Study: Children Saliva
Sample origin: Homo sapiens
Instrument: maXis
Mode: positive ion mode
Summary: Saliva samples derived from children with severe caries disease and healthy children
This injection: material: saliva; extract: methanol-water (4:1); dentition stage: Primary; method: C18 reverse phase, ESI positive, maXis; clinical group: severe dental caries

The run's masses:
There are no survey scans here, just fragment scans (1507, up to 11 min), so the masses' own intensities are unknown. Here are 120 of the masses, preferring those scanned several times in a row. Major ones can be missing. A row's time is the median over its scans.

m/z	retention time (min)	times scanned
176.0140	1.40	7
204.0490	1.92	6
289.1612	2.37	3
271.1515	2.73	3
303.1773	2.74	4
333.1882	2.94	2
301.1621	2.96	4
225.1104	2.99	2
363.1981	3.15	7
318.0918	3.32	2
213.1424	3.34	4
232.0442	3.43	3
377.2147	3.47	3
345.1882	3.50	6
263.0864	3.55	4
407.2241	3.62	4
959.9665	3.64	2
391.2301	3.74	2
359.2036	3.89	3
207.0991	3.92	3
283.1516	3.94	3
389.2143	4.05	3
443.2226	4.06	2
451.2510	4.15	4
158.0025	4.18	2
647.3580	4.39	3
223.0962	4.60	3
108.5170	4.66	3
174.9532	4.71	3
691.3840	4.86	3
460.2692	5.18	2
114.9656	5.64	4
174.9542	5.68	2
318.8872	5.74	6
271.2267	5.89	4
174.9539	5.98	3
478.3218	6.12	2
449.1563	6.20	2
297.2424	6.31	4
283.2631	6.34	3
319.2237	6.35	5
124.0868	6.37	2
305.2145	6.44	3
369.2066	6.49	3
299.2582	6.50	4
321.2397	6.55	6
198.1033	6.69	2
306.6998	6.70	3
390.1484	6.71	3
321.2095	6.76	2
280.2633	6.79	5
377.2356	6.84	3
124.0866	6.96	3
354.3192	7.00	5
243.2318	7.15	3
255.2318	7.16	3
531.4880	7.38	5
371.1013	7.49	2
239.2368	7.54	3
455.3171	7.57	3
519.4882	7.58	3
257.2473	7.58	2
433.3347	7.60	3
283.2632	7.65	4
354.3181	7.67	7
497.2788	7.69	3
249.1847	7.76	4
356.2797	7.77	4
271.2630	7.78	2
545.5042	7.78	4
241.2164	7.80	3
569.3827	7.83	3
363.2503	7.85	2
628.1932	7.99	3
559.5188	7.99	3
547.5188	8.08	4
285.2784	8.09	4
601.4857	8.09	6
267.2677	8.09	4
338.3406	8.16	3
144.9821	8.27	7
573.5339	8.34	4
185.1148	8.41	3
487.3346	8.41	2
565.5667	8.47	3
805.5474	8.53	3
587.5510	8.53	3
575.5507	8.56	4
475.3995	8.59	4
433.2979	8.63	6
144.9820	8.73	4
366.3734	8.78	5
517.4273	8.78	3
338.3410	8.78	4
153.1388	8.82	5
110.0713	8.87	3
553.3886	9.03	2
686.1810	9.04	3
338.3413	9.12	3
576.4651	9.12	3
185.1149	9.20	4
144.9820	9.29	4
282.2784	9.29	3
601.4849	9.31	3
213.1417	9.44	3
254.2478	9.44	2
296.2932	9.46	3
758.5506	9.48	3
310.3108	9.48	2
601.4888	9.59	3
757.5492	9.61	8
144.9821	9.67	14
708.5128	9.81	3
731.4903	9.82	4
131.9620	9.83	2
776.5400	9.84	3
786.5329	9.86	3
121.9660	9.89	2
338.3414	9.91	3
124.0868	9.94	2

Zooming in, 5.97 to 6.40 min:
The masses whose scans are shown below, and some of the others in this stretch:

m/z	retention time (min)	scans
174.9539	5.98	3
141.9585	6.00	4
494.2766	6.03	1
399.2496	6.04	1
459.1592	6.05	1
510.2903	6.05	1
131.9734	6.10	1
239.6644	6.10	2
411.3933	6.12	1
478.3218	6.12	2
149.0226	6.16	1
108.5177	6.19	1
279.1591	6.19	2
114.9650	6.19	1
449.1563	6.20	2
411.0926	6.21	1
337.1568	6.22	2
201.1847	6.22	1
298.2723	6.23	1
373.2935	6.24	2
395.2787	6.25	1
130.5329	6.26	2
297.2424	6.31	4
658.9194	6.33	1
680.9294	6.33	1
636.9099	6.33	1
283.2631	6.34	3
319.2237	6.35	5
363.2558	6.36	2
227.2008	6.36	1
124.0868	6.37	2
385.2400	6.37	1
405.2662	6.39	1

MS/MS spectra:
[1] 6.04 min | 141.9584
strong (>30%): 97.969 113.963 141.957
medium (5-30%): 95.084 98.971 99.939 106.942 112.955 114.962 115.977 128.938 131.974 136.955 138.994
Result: Reads as inorganic or metal-containing ion.

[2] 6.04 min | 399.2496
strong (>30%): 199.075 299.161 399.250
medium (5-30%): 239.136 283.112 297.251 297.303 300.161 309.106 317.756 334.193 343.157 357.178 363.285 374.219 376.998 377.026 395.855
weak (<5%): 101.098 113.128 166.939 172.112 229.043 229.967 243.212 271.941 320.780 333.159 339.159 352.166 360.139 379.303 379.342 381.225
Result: [M+H]+ of C18H39O7P; a weak lead is Tri(butoxyethyl)phosphate, CCCCOCCOP(=O)(OCCOCCCC)OCCOCCCC or something close to it. Class: Organic phosphoric acids and derivatives.
Candidates for C18H39O7P [M+H]+, with the chance of each:
  Tri(butoxyethyl)phosphate, CCCCOCCOP(=O)(OCCOCCCC)OCCOCCCC: 0.57
  tris[1-(2-methylpropoxy)ethyl] phosphate, CC(C)COC(C)OP(=O)(OC(C)OCC(C)C)OC(C)OCC(C)C: 0.07
  not listed: 0.36
Annotated peaks:
  399.250 C18H40O7P+ (precursor)
  299.161 C12H28O6P+

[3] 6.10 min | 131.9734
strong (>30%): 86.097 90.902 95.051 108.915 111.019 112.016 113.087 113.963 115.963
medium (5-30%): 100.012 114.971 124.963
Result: Mass differences fit H2O to 113.963. No formula scored well. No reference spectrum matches.

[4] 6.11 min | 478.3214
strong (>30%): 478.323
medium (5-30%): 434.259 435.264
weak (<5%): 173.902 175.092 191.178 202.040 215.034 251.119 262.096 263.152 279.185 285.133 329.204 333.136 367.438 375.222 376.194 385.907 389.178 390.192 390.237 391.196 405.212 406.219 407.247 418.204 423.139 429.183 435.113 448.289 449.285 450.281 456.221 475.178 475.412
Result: [M+H]+ of C33H39N3; best candidate, uncertain: CCN=C1C=CC(=C(c2ccc(N(CC)CC)cc2)c2ccc(N(CC)CC)cc2)c2ccccc21.
Candidates, with the chance of each:
  CCN=C1C=CC(=C(c2ccc(N(CC)CC)cc2)c2ccc(N(CC)CC)cc2)c2ccccc21 as [M+H]+: 0.51
  cascade blue, CCNc1cc(C(=C2C=CC(=[N+](CC)CC)C=C2)c2ccc(N(CC)CC)cc2)cc2ccccc12 as [M]+: 0.05
  not listed: 0.44
Annotated peaks:
  478.323 C33H40N3+ (precursor)
  449.285 C31H35N3+•
  448.289 C32H36N2+•
  435.264 C30H33N3+•
  434.259 C30H32N3+ loss of C3H8
  407.247 C29H31N2+ loss of C4H9N
  376.194 C27H24N2+•
  279.185 C19H23N2+

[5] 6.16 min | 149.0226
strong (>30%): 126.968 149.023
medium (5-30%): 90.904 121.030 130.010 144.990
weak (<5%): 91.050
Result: Tentative composition C8H5O3+. This scan alone may not settle the call.

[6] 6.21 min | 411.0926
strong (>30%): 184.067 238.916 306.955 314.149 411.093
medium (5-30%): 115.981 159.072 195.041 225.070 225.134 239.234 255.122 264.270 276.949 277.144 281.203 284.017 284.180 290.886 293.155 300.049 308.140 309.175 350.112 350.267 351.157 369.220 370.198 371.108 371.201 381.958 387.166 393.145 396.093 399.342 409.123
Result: Tentative composition C20H15F3N2NaO3+. This ion alone may not settle the call. Much of the strong signal is not assigned to this ion.

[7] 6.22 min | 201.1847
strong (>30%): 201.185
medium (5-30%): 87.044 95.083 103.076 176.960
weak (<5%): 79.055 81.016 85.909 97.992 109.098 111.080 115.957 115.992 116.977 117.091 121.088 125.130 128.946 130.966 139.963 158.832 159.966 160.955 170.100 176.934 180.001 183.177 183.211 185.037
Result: Tentative composition C12H25O2+.

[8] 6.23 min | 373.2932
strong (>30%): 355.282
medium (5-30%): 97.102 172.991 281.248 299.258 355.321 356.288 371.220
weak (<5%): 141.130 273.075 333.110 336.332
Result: Likely formula C21H40O5 ([M+H]+, ion C21H41O5+). This scan alone may not settle the call.
Annotated peaks:
  355.282 C21H39O4+ loss of H2O
  299.258 C18H35O3+ loss of C3H6O2
  281.248 C18H33O2+ loss of C3H8O3

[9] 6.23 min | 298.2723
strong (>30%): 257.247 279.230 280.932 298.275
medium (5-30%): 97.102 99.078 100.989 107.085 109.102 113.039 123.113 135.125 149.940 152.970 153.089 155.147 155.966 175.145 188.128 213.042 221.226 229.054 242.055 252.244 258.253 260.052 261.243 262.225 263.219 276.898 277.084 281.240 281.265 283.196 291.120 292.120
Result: Tentative composition C18H36NO2+. This scan alone may not settle the call. Much of the strong signal is not assigned to this ion.

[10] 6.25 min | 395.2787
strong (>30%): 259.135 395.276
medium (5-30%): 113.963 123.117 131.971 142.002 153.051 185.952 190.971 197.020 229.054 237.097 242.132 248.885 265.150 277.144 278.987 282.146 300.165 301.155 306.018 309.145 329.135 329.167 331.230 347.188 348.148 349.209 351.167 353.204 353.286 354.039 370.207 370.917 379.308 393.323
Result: Tentative composition C21H40NaO5+. This ion alone may not settle the call. Much of the strong signal is not assigned to this ion.

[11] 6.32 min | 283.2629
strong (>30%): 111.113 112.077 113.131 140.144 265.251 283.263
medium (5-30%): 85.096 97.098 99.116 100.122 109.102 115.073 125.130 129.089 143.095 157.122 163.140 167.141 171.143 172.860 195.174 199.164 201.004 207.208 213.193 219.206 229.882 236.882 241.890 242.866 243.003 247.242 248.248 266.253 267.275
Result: Ion formula C18H35O2+; adduct and structure open. Much of the strong signal is not assigned to this ion.

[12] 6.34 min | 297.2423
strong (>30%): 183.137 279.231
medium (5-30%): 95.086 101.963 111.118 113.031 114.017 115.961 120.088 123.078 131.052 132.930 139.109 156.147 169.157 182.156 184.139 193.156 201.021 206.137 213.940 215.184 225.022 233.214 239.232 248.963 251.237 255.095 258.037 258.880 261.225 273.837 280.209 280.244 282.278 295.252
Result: Likely formula C18H32O3 ([M+H]+, ion C18H33O3+).
Annotated peaks:
  279.231 C18H31O2+ loss of H2O
  251.237 C17H31O+ loss of CH2O2
  183.137 C11H19O2+
  169.157 C11H21O+
  95.086 C7H11+

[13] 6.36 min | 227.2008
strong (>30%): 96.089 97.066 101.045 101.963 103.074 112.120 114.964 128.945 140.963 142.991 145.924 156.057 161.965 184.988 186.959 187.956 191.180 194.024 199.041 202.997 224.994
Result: Tentative composition C14H27O2+. Much of the strong signal is not assigned to this ion.

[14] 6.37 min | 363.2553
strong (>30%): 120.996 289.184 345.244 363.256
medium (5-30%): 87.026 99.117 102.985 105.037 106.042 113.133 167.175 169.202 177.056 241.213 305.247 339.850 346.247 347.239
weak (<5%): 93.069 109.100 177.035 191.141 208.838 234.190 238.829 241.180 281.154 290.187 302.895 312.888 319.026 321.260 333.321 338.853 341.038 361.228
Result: Likely formula C19H38O4S ([M+H]+, ion C19H39O4S+).
Annotated peaks:
  363.256 C19H39O4S+ (precursor)
  345.244 C19H37O3S+ loss of H2O
  289.184 C15H29O3S+ loss of C4H10O
  241.180 C14H25O3+
  120.996 C3H5O3S+
  113.133 C8H17+
  109.100 C8H13+
  105.037 C4H9OS+
  102.985 C3H3O2S+
  99.117 C7H15+
  93.069 C7H9+
  87.026 C4H7S+

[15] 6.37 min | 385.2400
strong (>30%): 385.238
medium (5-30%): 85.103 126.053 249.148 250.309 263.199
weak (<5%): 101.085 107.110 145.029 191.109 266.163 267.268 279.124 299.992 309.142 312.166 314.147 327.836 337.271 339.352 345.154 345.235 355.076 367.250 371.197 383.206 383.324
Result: Appears at about the same time as scan 14, and the two masses fit one molecule, C19H38O4S, as [M+H]+ there and [M+Na]+ here. From this scan alone: Tentative composition C24H33O4+. This scan alone may not settle the call.

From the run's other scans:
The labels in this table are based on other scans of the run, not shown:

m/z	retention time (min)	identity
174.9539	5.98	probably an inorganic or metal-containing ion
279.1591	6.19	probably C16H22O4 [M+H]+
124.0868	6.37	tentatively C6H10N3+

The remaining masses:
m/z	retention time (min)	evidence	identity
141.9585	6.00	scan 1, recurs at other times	probably an inorganic or metal-containing ion (perhaps background, or a peak's tail)
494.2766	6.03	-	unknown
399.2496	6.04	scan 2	tentatively Tri(butoxyethyl)phosphate or an isomer, C18H39O7P [M+H]+, usually a lab contaminant
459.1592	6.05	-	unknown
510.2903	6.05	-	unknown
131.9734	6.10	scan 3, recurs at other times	unknown (perhaps background, or a peak's tail)
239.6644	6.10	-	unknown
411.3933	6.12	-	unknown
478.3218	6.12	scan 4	tentatively CCN=C1C=CC(=C(c2ccc(N(CC)CC)cc2)c2ccc(N(CC)CC)cc2)c2ccccc21, C33H39N3 [M+H]+, usually a lab contaminant
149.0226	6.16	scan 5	tentatively C8H5O3+
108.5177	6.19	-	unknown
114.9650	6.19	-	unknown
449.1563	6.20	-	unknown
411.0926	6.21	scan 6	tentatively C20H15F3N2NaO3+ (the spectrum may be mixed)
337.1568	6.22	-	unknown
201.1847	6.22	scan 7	tentatively C12H25O2+
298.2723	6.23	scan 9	tentatively C18H36NO2+ (the spectrum may be mixed)
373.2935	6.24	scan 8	probably C21H40O5 [M+H]+
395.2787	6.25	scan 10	tentatively C21H40NaO5+ (the spectrum may be mixed)
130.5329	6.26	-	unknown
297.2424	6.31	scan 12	probably C18H32O3 [M+H]+
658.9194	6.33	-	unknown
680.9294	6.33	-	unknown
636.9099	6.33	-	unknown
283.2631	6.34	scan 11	probably C18H35O2+ (the spectrum may be mixed)
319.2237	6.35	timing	probably [M+Na]+ of the molecule that gives 297.2424 (C18H32O3)
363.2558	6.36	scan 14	probably C19H38O4S [M+H]+
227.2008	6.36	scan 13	tentatively C14H27O2+ (the spectrum may be mixed)
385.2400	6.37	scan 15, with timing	tentatively C24H33O4+, though it may just be [M+Na]+ of the molecule that gives 363.2558 (C19H38O4S)
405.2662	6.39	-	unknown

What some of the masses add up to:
- At 6.31 min, 2 masses probably come from one molecule, C18H32O3: 297.2424 [M+H]+ and 319.2237 [M+Na]+.